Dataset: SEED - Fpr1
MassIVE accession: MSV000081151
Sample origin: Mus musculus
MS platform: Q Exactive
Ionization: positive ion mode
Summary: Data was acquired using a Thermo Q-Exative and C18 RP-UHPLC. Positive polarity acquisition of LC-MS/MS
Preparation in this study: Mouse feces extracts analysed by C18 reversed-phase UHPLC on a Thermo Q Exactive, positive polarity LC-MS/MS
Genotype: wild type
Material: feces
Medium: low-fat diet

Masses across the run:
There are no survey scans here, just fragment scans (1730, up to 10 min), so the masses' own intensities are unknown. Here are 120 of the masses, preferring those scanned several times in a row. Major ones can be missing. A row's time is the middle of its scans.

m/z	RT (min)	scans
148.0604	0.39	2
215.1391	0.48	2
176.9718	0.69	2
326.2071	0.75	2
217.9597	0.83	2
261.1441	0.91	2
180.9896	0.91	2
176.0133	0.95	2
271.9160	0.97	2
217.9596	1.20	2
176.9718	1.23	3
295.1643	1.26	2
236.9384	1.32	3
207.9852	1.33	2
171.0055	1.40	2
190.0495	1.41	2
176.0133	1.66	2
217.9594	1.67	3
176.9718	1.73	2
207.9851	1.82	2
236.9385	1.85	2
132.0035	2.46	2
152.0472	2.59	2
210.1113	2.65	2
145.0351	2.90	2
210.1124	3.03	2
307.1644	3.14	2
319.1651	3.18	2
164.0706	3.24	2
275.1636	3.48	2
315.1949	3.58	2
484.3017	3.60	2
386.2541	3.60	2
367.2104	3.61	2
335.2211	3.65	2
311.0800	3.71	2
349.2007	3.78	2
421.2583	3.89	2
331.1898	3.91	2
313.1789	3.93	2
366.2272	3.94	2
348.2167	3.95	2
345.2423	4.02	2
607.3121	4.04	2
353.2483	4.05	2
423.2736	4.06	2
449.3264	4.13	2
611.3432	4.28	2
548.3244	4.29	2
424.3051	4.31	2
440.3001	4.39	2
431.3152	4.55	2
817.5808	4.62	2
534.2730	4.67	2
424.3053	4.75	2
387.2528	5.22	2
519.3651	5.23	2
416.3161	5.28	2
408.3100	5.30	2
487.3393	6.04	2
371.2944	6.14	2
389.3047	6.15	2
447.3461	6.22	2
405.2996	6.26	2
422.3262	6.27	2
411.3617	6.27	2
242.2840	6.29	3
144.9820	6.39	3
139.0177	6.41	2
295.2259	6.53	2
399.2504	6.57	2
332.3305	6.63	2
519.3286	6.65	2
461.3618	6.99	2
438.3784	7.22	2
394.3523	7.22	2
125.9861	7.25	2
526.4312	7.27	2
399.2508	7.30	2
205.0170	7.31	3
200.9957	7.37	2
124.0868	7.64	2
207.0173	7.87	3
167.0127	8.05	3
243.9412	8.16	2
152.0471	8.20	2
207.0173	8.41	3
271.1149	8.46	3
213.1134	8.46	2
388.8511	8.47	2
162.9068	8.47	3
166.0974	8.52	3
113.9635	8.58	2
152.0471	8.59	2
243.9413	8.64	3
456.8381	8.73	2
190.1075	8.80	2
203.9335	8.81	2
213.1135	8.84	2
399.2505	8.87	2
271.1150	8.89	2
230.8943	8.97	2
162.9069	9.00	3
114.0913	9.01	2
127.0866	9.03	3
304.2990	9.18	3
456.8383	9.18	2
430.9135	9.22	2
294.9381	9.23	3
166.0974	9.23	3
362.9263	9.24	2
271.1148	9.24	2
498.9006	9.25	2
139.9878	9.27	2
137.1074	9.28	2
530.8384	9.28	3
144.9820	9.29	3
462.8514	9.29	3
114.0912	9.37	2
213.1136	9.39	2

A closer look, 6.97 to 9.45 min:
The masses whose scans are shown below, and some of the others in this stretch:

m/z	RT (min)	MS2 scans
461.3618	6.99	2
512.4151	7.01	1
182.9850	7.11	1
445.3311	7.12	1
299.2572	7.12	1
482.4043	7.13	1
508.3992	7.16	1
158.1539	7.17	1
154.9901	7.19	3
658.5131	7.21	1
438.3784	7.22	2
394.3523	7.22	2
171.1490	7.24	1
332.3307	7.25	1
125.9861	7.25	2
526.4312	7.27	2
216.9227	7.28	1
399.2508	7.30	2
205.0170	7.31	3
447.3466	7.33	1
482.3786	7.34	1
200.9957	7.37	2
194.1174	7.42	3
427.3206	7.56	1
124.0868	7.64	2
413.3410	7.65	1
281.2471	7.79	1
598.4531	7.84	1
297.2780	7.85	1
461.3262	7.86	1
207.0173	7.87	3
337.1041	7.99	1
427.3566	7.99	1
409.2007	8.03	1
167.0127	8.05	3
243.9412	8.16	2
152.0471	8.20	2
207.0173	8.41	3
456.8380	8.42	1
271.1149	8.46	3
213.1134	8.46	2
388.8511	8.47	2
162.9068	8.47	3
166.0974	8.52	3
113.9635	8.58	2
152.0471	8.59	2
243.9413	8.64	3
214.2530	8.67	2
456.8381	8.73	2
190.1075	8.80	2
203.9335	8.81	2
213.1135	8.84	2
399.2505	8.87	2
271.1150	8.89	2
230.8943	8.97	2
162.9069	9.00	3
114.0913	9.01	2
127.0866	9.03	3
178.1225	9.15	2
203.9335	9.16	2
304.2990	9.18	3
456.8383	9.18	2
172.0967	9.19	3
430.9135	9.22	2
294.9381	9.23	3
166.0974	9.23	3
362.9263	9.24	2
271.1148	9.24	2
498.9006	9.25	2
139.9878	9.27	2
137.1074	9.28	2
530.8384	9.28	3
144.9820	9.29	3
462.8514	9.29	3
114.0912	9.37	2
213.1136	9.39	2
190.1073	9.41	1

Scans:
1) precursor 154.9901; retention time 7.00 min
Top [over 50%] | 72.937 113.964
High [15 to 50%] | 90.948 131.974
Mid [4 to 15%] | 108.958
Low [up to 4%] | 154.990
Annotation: Likely inorganic or metal-containing ion.

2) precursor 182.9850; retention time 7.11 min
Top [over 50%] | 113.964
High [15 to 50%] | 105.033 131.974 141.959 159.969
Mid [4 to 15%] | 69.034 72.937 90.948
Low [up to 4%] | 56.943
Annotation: Likely inorganic or metal-containing ion.

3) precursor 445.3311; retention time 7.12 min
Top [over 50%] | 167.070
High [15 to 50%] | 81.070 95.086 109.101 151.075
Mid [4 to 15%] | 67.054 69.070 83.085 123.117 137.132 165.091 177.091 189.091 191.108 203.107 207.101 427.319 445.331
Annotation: Composition C28H45O4+; not identified further. Class: Prenol lipids.
Peaks: 445.331 = C28H45O4+ (precursor) | 427.319 = C28H43O3+ (H2O lost) | 207.101 = C12H15O3+ | 203.107 = C13H15O2+ | 191.108 = C12H15O2+ | 189.091 = C12H13O2+ | 177.091 = C11H13O2+ | 167.070 = C9H11O3+ | 165.091 = C10H13O2+ | 151.075 = C9H11O2+ | 137.132 = C10H17+ | 123.117 = C9H15+ | 109.101 = C8H13+ | 95.086 = C7H11+ | 83.085 = C6H11+ | 81.070 = C6H9+ | 69.070 = C5H9+ | 67.054 = C5H7+

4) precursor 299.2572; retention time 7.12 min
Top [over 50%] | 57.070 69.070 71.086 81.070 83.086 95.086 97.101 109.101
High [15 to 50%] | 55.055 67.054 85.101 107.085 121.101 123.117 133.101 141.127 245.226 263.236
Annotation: C18H35O3+; most likely C18H34O3 as [M+H]+. No structure assigned. Class: Fatty Acyls.
Peaks: 263.236 = C18H31O+ (2 H2O lost) | 245.226 = C18H29+ (3 H2O lost) | 141.127 = C9H17O+ (C9H18O2 lost) | 133.101 = C10H13+ | 123.117 = C9H15+ (C9H20O3 lost) | 121.101 = C9H13+ | 109.101 = C8H13+ (C10H22O3 lost) | 107.085 = C8H11+ | 97.101 = C7H13+ | 95.086 = C7H11+ | 85.101 = C6H13+ | 83.086 = C6H11+ | 81.070 = C6H9+ | 71.086 = C5H11+ | 69.070 = C5H9+ | 67.054 = C5H7+ | 57.070 = C4H9+ | 55.055 = C4H7+

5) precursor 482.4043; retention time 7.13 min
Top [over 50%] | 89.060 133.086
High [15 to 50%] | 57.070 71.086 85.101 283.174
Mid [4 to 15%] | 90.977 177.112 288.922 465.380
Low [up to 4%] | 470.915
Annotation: C25H56NO7+; most likely C25H52O7 as [M+NH4]+. No structure assigned. Class: Organooxygen compounds.
Ranked candidates for C25H52O7 [M+NH4]+: 0.28 CCCCCCCCCCCCCOCCOCCOCCOCCOCCOCCO | 0.06 CCCCCCCCCCCC(C)OCCOCCOCCOCCOCCOCCO (in silico) | 0.66 other
Peaks: 465.380 = C25H53O7+ (NH3 lost) | 283.174 = C12H27O7+ (C13H29N lost) | 85.101 = C6H13+ | 71.086 = C5H11+ | 57.070 = C4H9+

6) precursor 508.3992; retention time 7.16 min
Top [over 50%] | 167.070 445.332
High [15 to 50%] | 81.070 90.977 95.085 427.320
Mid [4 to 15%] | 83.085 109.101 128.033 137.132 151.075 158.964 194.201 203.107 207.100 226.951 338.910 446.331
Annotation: Small ions: 137.132 C10H17+, 109.101 C8H13+, 95.085 C7H11+, 83.085 C6H11+, 81.070 C6H9+. No confident formula. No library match.

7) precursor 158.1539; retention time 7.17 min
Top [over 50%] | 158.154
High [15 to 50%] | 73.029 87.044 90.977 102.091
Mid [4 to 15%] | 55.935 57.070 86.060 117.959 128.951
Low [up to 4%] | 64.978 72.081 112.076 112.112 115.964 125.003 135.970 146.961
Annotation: Ion formula probably C9H20NO+.

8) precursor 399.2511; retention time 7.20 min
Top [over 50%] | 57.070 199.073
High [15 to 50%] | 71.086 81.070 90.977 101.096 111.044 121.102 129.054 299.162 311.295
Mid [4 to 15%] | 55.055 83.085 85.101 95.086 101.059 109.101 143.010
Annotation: Likely Tri(butoxyethyl)phosphate, CCCCOCCOP(=O)(OCCOCCCC)OCCOCCCC (C18H39O7P, [M+H]+). Class: Organic phosphoric acids and derivatives.
Ranked candidates for C18H39O7P [M+H]+: 0.75 Tri(butoxyethyl)phosphate, CCCCOCCOP(=O)(OCCOCCCC)OCCOCCCC | 0.25 other
Peaks: 299.162 = C12H28O6P+ (C6H12O lost) | 199.073 = C6H16O5P+ | 143.010 = C2H8O5P+ | 129.054 = C6H9O3+ | 121.102 = C9H13+ | 111.044 = C6H7O2+ | 109.101 = C8H13+ | 101.096 = C6H13O+ | 101.059 = C5H9O2+ | 95.086 = C7H11+ | 85.101 = C6H13+ | 83.085 = C6H11+ | 81.070 = C6H9+ | 71.086 = C5H11+ | 57.070 = C4H9+ | 55.055 = C4H7+

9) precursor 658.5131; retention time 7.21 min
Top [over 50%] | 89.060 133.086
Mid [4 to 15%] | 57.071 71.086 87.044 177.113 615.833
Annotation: C33H72NO11+; most likely C33H68O11 as [M+NH4]+. No structure assigned. Class: Organooxygen compounds.
Ranked candidates for C33H68O11 [M+NH4]+: 0.23 C13-Alcohol-10-ethoxylate, CCCCCCCCCCCCCOCCOCCOCCOCCOCCOCCOCCOCCOCCOCCO | 0.20 CCCCCCCCCCCC(C)OCCOCCOCCOCCOCCOCCOCCOCCOCCOCCO | 0.05 CC(C)CCCCCCCCCCOCCOCCOCCOCCOCCOCCOCCOCCOCCOCCO | 0.52 other
Peaks: 177.113 = C8H17O4+ | 133.086 = C6H13O3+ | 89.060 = C4H9O2+ | 87.044 = C4H7O2+ | 71.086 = C5H11+ | 57.071 = C4H9+

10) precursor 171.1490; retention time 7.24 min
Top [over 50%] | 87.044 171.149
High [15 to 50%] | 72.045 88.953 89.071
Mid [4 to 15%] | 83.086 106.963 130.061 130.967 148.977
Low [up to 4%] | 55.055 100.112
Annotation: C9H19N2O+; most likely C9H18N2O as [M+H]+. No structure assigned. Much of the strong signal is not assigned to this ion.

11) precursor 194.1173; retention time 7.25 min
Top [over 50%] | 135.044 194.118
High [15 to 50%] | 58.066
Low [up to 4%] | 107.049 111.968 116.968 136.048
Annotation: [M]+ of C11H16NO2; best candidate, uncertain: (4-carboxyphenyl)methyl-trimethylazanium, C[N+](C)(C)Cc1ccc(C(=O)O)cc1.
Ranked candidates for C11H16NO2 [M]+: 0.58 (4-carboxyphenyl)methyl-trimethylazanium, C[N+](C)(C)Cc1ccc(C(=O)O)cc1 | 0.06 (3-carboxyphenyl)methyl-trimethylazanium, C[N+](C)(C)Cc1cccc(C(=O)O)c1 | 0.36 other
Peaks: 194.118 = C11H16NO2+ (precursor) | 135.044 = C8H7O2+ (C3H9N lost) | 107.049 = C7H7O+ (C4H9NO lost) | 58.066 = C3H8N+ (C8H8O2 lost)

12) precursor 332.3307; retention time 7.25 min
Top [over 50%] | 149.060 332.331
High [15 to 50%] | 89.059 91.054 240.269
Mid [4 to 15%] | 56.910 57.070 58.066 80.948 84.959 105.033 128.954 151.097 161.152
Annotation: Composition C23H42N+; not identified further.

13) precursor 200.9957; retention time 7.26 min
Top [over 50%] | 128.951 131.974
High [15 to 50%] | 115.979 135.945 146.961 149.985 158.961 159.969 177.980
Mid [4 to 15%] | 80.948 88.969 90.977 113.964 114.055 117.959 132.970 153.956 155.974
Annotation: Likely inorganic or metal-containing ion.

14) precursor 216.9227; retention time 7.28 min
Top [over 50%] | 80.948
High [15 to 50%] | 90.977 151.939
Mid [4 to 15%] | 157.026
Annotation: Probably not a sample metabolite as such: salt cluster ion, C2H2O4ClNa4+.

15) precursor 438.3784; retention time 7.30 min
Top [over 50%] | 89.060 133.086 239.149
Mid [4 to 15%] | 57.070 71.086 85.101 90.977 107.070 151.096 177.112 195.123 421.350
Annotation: C23H52NO6+; most likely C23H48O6 as [M+NH4]+. No structure assigned. Class: Organooxygen compounds.
Ranked candidates for C23H48O6 [M+NH4]+: 0.13 2-[2-[2-[2-(2-tridecoxyethoxy)ethoxy]ethoxy]ethoxy]ethanol, CCCCCCCCCCCCCOCCOCCOCCOCCOCCO | 0.08 CCCCCCCCCCCC(C)OCCOCCOCCOCCOCCO (in silico) | 0.03 CCCCCCCC(CCCCC)OCCOCCOCCOCCOCCO | 0.76 other
Peaks: 421.350 = C23H49O6+ (NH3 lost) | 239.149 = C10H23O6+ (C13H29N lost) | 195.123 = C8H19O5+ | 151.096 = C6H15O4+ | 107.070 = C4H11O3+ | 85.101 = C6H13+ | 71.086 = C5H11+ | 57.070 = C4H9+

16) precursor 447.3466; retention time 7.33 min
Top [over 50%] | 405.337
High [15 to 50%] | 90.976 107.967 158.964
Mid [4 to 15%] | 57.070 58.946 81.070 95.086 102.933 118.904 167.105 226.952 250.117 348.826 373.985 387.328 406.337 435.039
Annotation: Ion formula probably C28H47O4+.
Peaks: 405.337 = C26H45O3+ (C2H2O lost) | 95.086 = C7H11+ | 81.070 = C6H9+ | 57.070 = C4H9+

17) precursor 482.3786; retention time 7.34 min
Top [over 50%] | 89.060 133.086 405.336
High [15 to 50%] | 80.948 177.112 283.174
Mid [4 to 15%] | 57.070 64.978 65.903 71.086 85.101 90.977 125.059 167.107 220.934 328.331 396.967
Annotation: Small ions: 133.086 C6H13O3+, 89.060 C4H9O2+, 85.101 C6H13+, 71.086 C5H11+, 57.070 C4H9+. Commonly read as 133.086 (polyethylene glycol unit), 89.060 (polyethylene glycol unit), though other structures fit. No confident formula. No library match.

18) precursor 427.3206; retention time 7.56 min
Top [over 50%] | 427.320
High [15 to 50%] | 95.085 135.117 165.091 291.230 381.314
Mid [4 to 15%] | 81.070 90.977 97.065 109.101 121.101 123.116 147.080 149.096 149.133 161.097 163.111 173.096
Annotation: Composition C28H43O3+; not identified further. Class: Steroids and steroid derivatives.
Peaks: 427.320 = C28H43O3+ (precursor) | 381.314 = C27H41O+ (CH2O2 lost) | 173.096 = C12H13O+ | 165.091 = C10H13O2+ | 161.097 = C11H13O+ | 149.133 = C11H17+ | 149.096 = C10H13O+ | 147.080 = C10H11O+ | 135.117 = C10H15+ | 123.116 = C9H15+ | 121.101 = C9H13+ | 109.101 = C8H13+ | 97.065 = C6H9O+ | 95.085 = C7H11+ | 81.070 = C6H9+

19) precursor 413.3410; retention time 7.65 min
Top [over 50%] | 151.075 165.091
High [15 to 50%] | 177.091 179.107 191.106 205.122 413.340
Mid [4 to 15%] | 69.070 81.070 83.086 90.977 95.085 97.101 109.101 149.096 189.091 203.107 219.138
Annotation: Composition C28H45O2+; not identified further. Class: Prenol lipids.
Peaks: 413.340 = C28H45O2+ (precursor) | 219.138 = C14H19O2+ (C14H26 lost) | 205.122 = C13H17O2+ | 203.107 = C13H15O2+ | 191.106 = C12H15O2+ | 189.091 = C12H13O2+ | 179.107 = C11H15O2+ | 177.091 = C11H13O2+ | 165.091 = C10H13O2+ | 151.075 = C9H11O2+ | 149.096 = C10H13O+ | 109.101 = C8H13+ | 97.101 = C7H13+ | 95.085 = C7H11+ | 83.086 = C6H11+ | 81.070 = C6H9+ | 69.070 = C5H9+

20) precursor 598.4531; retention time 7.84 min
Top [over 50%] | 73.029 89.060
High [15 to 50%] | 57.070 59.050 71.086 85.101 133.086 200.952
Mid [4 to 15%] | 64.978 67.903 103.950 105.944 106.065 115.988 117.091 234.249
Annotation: C30H64NO10+; most likely C30H60O10 as [M+NH4]+. No structure assigned. Class: Carboxylic acids and derivatives.
Ranked candidates for C30H60O10 [M+NH4]+: 0.18 CCCCCCCCCCCCCOCCOCCOCCOCCOCCOCCOCCOCCOC=O (in silico) | 0.04 CCCCCCCCCCCCCOCCOCCOCCOCCOCCOCCOCCOCCC(=O)O | 0.78 other
Peaks: 133.086 = C6H13O3+ | 117.091 = C6H13O2+ | 89.060 = C4H9O2+ | 85.101 = C6H13+ | 73.029 = C3H5O2+ | 71.086 = C5H11+ | 59.050 = C3H7O+ | 57.070 = C4H9+

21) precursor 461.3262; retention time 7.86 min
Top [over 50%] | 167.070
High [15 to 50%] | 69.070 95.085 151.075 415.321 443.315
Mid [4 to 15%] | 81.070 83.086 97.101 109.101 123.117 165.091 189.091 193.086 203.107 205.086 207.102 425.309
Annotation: Composition C28H45O5+; not identified further.
Peaks: 443.315 = C28H43O4+ (H2O lost) | 415.321 = C27H43O3+ (CH2O2 lost) | 207.102 = C12H15O3+ | 205.086 = C12H13O3+ | 203.107 = C13H15O2+ | 193.086 = C11H13O3+ | 189.091 = C12H13O2+ | 167.070 = C9H11O3+ | 165.091 = C10H13O2+ | 151.075 = C9H11O2+ | 123.117 = C9H15+ | 109.101 = C8H13+ | 97.101 = C7H13+ | 95.085 = C7H11+ | 83.086 = C6H11+ | 81.070 = C6H9+ | 69.070 = C5H9+

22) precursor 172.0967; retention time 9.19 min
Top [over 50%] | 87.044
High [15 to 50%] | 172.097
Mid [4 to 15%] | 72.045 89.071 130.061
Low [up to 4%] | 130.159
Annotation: Composition C8H14NO3+; not identified further.
Peaks: 172.097 = C8H14NO3+ (precursor) | 87.044 = C4H7O2+ (C4H7NO lost) | 72.045 = C3H6NO+ (C5H8O2 lost)

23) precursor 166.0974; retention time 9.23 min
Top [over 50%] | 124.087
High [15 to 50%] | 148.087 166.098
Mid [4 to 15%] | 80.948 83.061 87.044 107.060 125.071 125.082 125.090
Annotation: C8H12N3O+; most likely C8H11N3O as [M+H]+. No structure assigned.
Peaks: 166.098 = C8H12N3O+ (precursor) | 148.087 = C8H10N3+ (H2O lost) | 125.071 = C6H9N2O+ (C2H3N lost) | 124.087 = C6H10N3+ (C2H2O lost) | 107.060 = C6H7N2+ (C2H5NO lost) | 83.061 = C4H7N2+ (C4H5NO lost)

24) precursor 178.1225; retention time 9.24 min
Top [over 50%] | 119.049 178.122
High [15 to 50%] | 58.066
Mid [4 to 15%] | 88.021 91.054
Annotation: Composition C11H16NO+; not identified further. Class: Benzene and substituted derivatives.
Ranked candidates for C11H16NO [M]+: 0.34 (3-formylphenyl)methyl-trimethylazanium, C[N+](C)(C)Cc1cccc(C=O)c1 | 0.27 (2-formylphenyl)methyl-trimethylazanium, C[N+](C)(C)Cc1ccccc1C=O | 0.16 trimethyl(phenacyl)azanium, C[N+](C)(C)CC(=O)c1ccccc1 | 0.04 (4-formylphenyl)methyl-trimethylazanium, C[N+](C)(C)Cc1ccc(C=O)cc1 | 0.19 other
Peaks: 178.122 = C11H16NO+ (precursor) | 119.049 = C8H7O+ (C3H9N lost) | 91.054 = C7H7+ (C4H9NO lost) | 58.066 = C3H8N+ (C8H8O lost)

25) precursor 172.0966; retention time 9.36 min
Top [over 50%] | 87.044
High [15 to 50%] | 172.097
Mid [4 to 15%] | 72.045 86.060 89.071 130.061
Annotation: Composition C8H14NO3+; not identified further. May be an in-source fragment.
Peaks: 172.097 = C8H14NO3+ (precursor) | 87.044 = C4H7O2+ (C4H7NO lost) | 86.060 = C4H8NO+ (C4H6O2 lost) | 72.045 = C3H6NO+ (C5H8O2 lost)

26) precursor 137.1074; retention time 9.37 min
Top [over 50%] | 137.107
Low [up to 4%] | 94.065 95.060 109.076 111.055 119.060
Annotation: C8H13N2+; most likely C8H12N2 as [M+H]+. No structure assigned.
Ranked candidates for C8H12N2 [M+H]+: 0.25 4-cyclobutyl-1-methylpyrazole, Cn1cc(C2CCC2)cn1 | 0.13 6,7,8,9-tetrahydro-4H-pyrido[1,2-a]pyrimidine, C1=CN=C2CCCCN2C1 | 0.12 2-Methyl-3-propylpyrazine, CCCc1nccnc1C | 0.04 1-methyl-4-(2-methylcyclopropyl)imidazole, CC1CC1c1cn(C)cn1 | 0.46 other
Peaks: 137.107 = C8H13N2+ (precursor) | 109.076 = C6H9N2+ (C2H4 lost) | 95.060 = C5H7N2+ (C3H6 lost) | 94.065 = C6H8N+ (C2H5N lost)

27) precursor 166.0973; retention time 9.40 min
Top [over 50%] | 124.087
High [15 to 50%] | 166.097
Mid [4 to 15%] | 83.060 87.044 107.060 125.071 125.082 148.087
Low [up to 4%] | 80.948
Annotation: Composition C8H12N3O+; not identified further.
Peaks: 166.097 = C8H12N3O+ (precursor) | 148.087 = C8H10N3+ (H2O lost) | 125.071 = C6H9N2O+ (C2H3N lost) | 124.087 = C6H10N3+ (C2H2O lost) | 107.060 = C6H7N2+ (C2H5NO lost) | 83.060 = C4H7N2+ (C4H5NO lost)

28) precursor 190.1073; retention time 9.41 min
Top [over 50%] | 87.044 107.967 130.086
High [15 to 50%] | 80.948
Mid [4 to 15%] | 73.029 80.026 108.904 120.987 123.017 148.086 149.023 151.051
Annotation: Composition C8H16NO4+; not identified further.
Peaks: 130.086 = C6H12NO2+ (C2H4O2 lost) | 87.044 = C4H7O2+ (C4H9NO2 lost) | 73.029 = C3H5O2+ (C5H11NO2 lost)

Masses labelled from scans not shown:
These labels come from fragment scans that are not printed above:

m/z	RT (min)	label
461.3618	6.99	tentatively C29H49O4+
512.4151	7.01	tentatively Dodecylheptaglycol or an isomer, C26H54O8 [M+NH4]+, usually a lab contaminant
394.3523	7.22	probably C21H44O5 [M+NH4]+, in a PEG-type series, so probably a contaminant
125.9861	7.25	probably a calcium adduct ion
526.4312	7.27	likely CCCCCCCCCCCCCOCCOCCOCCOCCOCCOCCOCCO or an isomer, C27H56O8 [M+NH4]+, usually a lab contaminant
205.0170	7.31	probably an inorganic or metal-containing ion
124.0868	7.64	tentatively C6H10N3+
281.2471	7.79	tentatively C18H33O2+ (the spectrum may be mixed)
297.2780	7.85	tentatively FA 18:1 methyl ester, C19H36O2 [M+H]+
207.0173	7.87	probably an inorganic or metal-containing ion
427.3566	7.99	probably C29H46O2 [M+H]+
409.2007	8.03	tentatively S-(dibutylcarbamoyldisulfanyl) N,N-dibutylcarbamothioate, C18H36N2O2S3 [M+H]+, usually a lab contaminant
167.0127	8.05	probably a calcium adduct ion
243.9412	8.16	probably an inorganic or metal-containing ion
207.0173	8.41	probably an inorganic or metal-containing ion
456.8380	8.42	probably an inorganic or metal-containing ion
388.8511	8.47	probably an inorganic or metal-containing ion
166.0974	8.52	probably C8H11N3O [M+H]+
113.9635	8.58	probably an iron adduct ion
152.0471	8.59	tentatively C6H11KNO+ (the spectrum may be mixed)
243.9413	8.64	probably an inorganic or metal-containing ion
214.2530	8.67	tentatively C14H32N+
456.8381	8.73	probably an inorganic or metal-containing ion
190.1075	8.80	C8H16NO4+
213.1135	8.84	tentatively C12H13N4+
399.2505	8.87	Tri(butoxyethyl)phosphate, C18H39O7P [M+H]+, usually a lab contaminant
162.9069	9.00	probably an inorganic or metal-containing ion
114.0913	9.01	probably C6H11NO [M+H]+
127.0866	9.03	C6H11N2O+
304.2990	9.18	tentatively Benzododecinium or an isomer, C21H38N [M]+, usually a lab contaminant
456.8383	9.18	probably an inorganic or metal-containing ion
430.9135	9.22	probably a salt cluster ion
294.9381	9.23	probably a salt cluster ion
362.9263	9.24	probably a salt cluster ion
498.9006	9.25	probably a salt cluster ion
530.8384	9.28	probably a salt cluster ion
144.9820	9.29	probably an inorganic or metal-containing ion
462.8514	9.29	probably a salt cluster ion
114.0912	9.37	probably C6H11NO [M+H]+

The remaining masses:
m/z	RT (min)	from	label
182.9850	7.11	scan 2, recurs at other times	probably an inorganic or metal-containing ion (perhaps background, or a peak's tail)
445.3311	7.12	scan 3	C28H45O4+
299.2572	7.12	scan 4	probably C18H34O3 [M+H]+
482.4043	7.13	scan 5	probably C25H52O7 [M+NH4]+, in a PEG-type series, so probably a contaminant
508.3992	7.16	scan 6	unknown
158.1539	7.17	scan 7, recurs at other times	tentatively C9H20NO+ (perhaps background, or a peak's tail)
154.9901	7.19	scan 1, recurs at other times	probably an inorganic or metal-containing ion (perhaps background, or a peak's tail)
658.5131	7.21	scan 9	probably C33H68O11 [M+NH4]+
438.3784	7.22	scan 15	probably C23H48O6 [M+NH4]+, in a PEG-type series, so probably a contaminant
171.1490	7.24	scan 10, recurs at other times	probably C9H18N2O [M+H]+ (the spectrum may be mixed) (perhaps background, or a peak's tail)
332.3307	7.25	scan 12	probably C23H42N+
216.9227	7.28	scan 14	probably a salt cluster ion
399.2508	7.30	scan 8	likely Tri(butoxyethyl)phosphate, C18H39O7P [M+H]+, usually a lab contaminant
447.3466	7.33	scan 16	tentatively C28H47O4+
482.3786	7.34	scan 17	unknown
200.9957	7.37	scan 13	probably an inorganic or metal-containing ion
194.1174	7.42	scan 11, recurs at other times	tentatively (4-carboxyphenyl)methyl-trimethylazanium, C11H16NO2 [M]+, usually a lab contaminant (perhaps background, or a peak's tail)
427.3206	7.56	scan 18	C28H43O3+
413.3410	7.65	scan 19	C28H45O2+
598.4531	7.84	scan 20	probably C30H60O10 [M+NH4]+
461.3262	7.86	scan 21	C28H45O5+
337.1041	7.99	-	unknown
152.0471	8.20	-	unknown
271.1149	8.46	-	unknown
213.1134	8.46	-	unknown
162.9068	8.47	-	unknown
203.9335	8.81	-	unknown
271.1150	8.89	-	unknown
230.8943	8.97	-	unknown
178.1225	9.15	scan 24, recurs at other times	C11H16NO+ (perhaps background, or a peak's tail)
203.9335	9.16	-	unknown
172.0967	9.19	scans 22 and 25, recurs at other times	C8H14NO3+ (perhaps background, or a peak's tail)
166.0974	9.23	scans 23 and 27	probably C8H11N3O [M+H]+
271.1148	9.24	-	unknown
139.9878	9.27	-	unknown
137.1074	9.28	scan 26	probably C8H12N2 [M+H]+
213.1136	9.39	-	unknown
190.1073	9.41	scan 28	C8H16NO4+